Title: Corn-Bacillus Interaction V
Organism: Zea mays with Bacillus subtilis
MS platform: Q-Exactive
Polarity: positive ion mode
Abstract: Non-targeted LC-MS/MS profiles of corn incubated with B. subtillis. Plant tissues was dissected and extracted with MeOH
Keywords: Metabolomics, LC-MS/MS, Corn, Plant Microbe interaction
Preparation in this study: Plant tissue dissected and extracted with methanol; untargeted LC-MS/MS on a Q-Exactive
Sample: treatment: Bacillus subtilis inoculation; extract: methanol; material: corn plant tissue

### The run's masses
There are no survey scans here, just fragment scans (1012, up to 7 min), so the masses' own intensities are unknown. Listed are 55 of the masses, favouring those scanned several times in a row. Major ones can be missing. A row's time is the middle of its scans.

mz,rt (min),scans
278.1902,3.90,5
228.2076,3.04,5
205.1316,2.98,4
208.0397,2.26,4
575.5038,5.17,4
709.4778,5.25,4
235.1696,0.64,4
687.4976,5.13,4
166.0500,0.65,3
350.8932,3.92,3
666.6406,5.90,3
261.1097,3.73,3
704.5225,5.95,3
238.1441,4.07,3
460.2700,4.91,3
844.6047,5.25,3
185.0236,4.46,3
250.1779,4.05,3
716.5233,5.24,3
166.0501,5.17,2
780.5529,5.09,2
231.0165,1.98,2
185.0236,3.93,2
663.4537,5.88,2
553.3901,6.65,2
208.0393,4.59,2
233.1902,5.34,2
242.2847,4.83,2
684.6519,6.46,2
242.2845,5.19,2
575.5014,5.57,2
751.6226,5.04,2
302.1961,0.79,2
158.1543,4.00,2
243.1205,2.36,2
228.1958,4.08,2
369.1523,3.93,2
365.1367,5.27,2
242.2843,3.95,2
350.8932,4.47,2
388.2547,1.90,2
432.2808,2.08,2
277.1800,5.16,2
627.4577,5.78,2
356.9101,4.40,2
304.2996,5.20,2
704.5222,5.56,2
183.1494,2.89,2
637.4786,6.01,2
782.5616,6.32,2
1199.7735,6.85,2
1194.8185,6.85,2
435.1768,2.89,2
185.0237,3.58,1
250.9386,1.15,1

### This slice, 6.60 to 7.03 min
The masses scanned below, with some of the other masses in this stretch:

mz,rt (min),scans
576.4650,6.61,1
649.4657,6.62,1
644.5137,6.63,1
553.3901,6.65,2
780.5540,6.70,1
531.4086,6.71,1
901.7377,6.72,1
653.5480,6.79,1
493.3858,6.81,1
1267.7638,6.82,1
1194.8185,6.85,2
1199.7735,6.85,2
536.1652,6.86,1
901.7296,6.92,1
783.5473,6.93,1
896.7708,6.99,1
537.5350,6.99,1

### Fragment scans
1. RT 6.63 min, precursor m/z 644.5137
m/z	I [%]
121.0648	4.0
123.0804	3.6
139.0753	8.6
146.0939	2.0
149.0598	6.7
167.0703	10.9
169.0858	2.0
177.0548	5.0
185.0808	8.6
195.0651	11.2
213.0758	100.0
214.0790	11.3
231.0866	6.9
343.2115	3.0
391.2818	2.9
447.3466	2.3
C36H70NO8+; most likely C36H66O8 as [M+NH4]+. No structure assigned.
Peaks:
- 121.0648 C8H9O+
- 139.0753 C8H11O2+
- 149.0598 C9H9O2+
- 167.0703 C9H11O3+
- 177.0548 C10H9O3+
- 185.0808 C9H13O4+
- 195.0651 C10H11O4+
- 213.0758 C10H13O5+
- 231.0866 C10H15O6+

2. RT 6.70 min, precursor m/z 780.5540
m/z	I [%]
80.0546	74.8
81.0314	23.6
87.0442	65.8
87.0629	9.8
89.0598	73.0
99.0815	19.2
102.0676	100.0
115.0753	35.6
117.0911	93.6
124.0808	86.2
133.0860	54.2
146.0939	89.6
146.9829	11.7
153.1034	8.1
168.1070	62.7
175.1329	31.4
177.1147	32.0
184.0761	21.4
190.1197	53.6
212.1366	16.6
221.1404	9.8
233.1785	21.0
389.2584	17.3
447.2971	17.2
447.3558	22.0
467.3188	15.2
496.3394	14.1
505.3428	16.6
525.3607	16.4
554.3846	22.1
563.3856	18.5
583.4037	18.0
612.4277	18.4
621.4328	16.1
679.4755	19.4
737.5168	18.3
Tentative composition C42H80NNaO8P+. Likely class: Glycerophospholipids. A better scan would help confirm this.
Peaks:
- 81.0314 C3H6NaO+
- 87.0442 C4H7O2+
- 115.0753 C6H11O2+
- 117.0911 C6H13O2+
- 146.0939 C8H13NNa+
- 175.1329 C9H19O3+
- 184.0761 C12H10NO+
- 190.1197 C10H17NNaO+
- 233.1785 C15H23NO+•
- 467.3188 C26H46NO4P+•
- 496.3394 C24H51NO7P+
- 505.3428 C28H51NaO4P+
- 554.3846 C27H57NO8P+
- 563.3856 C31H57NaO5P+

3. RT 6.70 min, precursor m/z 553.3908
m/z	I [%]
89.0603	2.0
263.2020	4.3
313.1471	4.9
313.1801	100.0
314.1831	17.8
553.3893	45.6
C30H58NaO5S+; most likely C30H58O5S as [M+Na]+. No structure assigned.
Possible structures for C30H58O5S [M+Na]+ (probability):
- 37% Didodecyl 3,3'-sulphinylbispropionate, CCCCCCCCCCCCOC(=O)CC[S+]([O-])CCC(=O)OCCCCCCCCCCCC
- 63% not listed
Peaks:
- 263.2020 C17H27O2+
- 313.1801 C15H30NaO3S+
- 553.3893 precursor

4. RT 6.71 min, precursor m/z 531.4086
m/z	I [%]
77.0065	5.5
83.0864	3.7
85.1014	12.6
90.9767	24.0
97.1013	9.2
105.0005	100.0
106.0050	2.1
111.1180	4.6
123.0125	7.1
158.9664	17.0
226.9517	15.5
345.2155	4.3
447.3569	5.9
Appears at about the same time as scan 3, and the two masses fit one molecule, C30H58O5S, as [M+Na]+ there and [M+H]+ here. That would make the ion C30H59O5S+.
Possible structures for C30H58O5S [M+H]+ (probability):
- 20% Didodecyl 3,3'-sulphinylbispropionate, CCCCCCCCCCCCOC(=O)CC[S+]([O-])CCC(=O)OCCCCCCCCCCCC
- 7% CCCCCCCCCCCCOC(=O)CCSCC(O)C(=O)OCCCCCCCCCCCC
- 6% CCCCCCCCCCCCOC(=O)CCSCCC(=O)OCCCCCCCCCCCCO (in silico)
- 5% CCCCCCCCCCCCOC(=O)CCSCCC(=O)OCCCCCCC(O)CCCCC
- 62% not listed
Peaks:
- 77.0065 C2H5OS+
- 85.1014 C6H13+
- 97.1013 C7H13+
- 105.0005 C3H5O2S+

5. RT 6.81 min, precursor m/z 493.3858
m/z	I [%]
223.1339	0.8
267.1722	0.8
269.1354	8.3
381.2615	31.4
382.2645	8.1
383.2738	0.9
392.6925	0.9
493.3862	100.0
C28H54NaO5+; most likely C28H54O5 as [M+Na]+. No structure assigned.
Possible structures for C28H54O5 [M+Na]+ (probability):
- 21% 2-ethylhexyl 6-[6-(2-ethylhexoxy)-6-oxohexoxy]hexanoate, CCCCC(CC)COC(=O)CCCCCOCCCCCC(=O)OCC(CC)CCCC
- 3% CCCCC(CC)COC(=O)CC(OCC(CC)CCCC)C(=O)OCC(CC)CCCC (in silico)
- 76% not listed
Peaks:
- 269.1354 C12H22NaO5+
- 381.2615 C20H38NaO5+
- 493.3862 precursor

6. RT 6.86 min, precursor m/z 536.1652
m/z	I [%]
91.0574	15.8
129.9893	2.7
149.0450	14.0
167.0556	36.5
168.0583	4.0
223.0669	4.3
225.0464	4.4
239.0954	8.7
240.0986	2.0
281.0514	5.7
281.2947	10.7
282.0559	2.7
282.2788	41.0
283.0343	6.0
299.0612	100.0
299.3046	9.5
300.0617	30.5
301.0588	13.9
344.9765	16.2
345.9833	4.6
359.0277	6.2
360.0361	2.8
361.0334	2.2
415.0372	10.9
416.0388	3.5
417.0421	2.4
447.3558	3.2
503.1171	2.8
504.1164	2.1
Reads as siloxane background ion.

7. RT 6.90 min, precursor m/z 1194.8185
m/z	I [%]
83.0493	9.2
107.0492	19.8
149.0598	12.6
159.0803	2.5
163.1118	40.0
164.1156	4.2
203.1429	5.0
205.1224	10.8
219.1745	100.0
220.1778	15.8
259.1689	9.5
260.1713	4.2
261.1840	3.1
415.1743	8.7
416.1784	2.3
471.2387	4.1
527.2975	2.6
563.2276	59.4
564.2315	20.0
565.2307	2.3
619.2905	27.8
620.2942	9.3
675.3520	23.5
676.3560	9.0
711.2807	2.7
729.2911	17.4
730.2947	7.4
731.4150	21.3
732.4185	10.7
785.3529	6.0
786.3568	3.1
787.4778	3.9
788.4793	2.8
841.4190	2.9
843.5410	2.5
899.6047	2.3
[M+NH4]+ of C73H108O12, probably Antioxidant 1010, CC(C)(C)c1cc(CCC(=O)OCC(COC(=O)CCc2cc(C(C)(C)C)c(O)c(C(C)(C)C)c2)(COC(=O)CCc2cc(C(C)(C)C)c(O)c(C(C)(C)C)c2)COC(=O)CCc2cc(C(C)(C)C)c(O)c(C(C)(C)C)c2)cc(C(C)(C)C)c1O.
Possible structures for C73H108O12 [M+NH4]+ (probability):
- 84% Antioxidant 1010, CC(C)(C)c1cc(CCC(=O)OCC(COC(=O)CCc2cc(C(C)(C)C)c(O)c(C(C)(C)C)c2)(COC(=O)CCc2cc(C(C)(C)C)c(O)c(C(C)(C)C)c2)COC(=O)CCc2cc(C(C)(C)C)c(O)c(C(C)(C)C)c2)cc(C(C)(C)C)c1O
- 16% not listed
Peaks:
- 83.0493 C5H7O+
- 107.0492 C7H7O+ hydroxybenzyl
- 149.0598 C9H9O2+
- 163.1118 C11H15O+
- 203.1429 C14H19O+
- 205.1224 C13H17O2+
- 219.1745 C15H23O+ (*Cc1cc(C(C)(C)C)c(O)c(C(C)(C)C)c1)
- 259.1689 C17H23O2+
- 415.1743 C23H27O7+
- 471.2387 C27H35O7+
- 675.3520 C40H51O9+
- 729.2911 C41H45O12+
- 731.4150 C44H59O9+
- 785.3529 C45H53O12+

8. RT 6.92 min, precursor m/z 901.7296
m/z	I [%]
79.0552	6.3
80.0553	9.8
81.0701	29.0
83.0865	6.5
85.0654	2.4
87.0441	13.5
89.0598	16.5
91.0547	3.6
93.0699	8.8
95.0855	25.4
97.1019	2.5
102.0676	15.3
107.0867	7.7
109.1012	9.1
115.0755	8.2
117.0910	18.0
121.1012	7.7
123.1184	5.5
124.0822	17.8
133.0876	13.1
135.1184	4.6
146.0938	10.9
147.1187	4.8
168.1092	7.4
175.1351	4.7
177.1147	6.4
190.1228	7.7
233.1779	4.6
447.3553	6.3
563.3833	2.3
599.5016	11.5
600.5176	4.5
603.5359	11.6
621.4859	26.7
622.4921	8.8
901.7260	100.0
Tentative composition C59H97O6+. A better scan would help confirm this.
Peaks:
- 79.0552 C6H7+
- 81.0701 C6H9+
- 83.0865 C6H11+
- 85.0654 C5H9O+
- 87.0441 C4H7O2+
- 91.0547 C7H7+
- 93.0699 C7H9+
- 95.0855 C7H11+
- 97.1019 C7H13+
- 109.1012 C8H13+
- 115.0755 C6H11O2+
- 117.0910 C6H13O2+
- 121.1012 C9H13+
- 599.5016 C39H67O4+
- 603.5359 C39H71O4+
- 621.4859 C41H65O4+
- 901.7260 precursor

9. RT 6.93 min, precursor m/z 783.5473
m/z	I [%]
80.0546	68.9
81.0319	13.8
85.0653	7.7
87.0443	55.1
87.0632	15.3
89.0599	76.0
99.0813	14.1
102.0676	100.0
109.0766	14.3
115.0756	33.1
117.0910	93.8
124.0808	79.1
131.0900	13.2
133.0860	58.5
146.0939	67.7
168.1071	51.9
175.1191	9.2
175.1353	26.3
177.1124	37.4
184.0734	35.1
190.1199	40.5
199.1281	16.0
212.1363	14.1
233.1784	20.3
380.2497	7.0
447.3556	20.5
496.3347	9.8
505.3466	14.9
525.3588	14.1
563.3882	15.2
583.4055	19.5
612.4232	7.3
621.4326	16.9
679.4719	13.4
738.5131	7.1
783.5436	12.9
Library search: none. Formula: undetermined.

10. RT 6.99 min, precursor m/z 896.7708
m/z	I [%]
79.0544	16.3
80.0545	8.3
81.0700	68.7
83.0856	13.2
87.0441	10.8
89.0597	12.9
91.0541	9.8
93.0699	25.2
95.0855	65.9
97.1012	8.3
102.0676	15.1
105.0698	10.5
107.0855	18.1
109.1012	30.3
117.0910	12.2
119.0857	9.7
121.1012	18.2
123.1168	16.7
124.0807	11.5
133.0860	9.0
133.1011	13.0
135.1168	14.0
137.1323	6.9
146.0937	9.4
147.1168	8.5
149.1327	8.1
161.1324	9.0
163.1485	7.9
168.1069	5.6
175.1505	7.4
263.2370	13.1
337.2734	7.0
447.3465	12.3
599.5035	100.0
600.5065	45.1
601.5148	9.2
Lipid: TG 54:6 (C57H98O6, [M+NH4]+).
Peaks:
- 79.0544 C6H7+
- 81.0700 C6H9+
- 83.0856 C6H11+
- 87.0441 C4H7O2+
- 91.0541 C7H7+
- 93.0699 C7H9+
- 95.0855 C7H11+
- 97.1012 C7H13+
- 105.0698 C8H9+
- 107.0855 C8H11+
- 109.1012 C8H13+
- 117.0910 C6H13O2+
- 119.0857 C9H11+
- 121.1012 C9H13+
- 123.1168 C9H15+
- 133.1011 C10H13+
- 135.1168 C10H15+
- 137.1323 C10H17+
- 147.1168 C11H15+
- 149.1327 C11H17+
- 161.1324 C12H17+
- 163.1485 C12H19+
- 263.2370 C18H31O+
- 337.2734 C21H37O3+
- 447.3465 C28H47O4+
- 599.5035 C39H67O4+

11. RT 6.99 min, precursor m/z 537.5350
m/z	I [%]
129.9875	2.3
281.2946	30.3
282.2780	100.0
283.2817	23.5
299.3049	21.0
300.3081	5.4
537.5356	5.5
Tentatively N-[2-(hexadecanoylamino)ethyl]hexadecanamide, CCCCCCCCCCCCCCCC(=O)NCCNC(=O)CCCCCCCCCCCCCCC or a related isomer (C34H68N2O2, [M+H]+). Likely class: Fatty Acyls.
Peaks:
- 281.2946 C18H37N2+
- 282.2780 C18H36NO+
- 299.3049 C18H39N2O+
- 537.5356 precursor

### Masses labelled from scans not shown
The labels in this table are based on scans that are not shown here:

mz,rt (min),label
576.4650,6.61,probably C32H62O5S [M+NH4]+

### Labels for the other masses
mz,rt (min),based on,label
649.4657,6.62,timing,probably [M+Na]+ of the molecule that gives 644.5137 (C36H66O8)
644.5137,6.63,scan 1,probably C36H66O8 [M+NH4]+
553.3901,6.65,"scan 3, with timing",probably [M+Na]+ of the molecule that gives 531.4086 (C30H58O5S)
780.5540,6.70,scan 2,tentatively C42H80NNaO8P+
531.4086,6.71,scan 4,probably C30H58O5S [M+H]+
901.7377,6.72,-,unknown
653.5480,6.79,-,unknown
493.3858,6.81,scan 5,probably C28H54O5 [M+Na]+
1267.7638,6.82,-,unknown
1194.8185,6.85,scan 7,"likely Antioxidant 1010, C73H108O12 [M+NH4]+, usually a lab contaminant"
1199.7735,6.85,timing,"probably [M+Na]+ of the molecule that gives 1194.8185 (likely Antioxidant 1010), usually a lab contaminant"
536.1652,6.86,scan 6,probably a siloxane background ion
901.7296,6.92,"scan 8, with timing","tentatively C59H97O6+, though it may just be [M+Na]+ of the molecule that gives 896.7708 (TG 54:6)"
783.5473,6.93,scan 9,unknown
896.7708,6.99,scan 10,"TG 54:6, C57H98O6 [M+NH4]+"
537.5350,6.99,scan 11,"tentatively N-[2-(hexadecanoylamino)ethyl]hexadecanamide or an isomer, C34H68N2O2 [M+H]+, usually a lab contaminant"

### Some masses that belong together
- At 6.63 min, 2 masses probably come from one molecule, C36H66O8: 644.5137 [M+NH4]+ and 649.4657 [M+Na]+.
- At 6.71 min, 2 masses probably come from one molecule, C30H58O5S: 531.4086 [M+H]+ and 553.3901 [M+Na]+.
- At 6.85 min, 2 masses probably come from one molecule, likely Antioxidant 1010 (C73H108O12), usually a lab contaminant: 1194.8185 [M+NH4]+ and 1199.7735 [M+Na]+.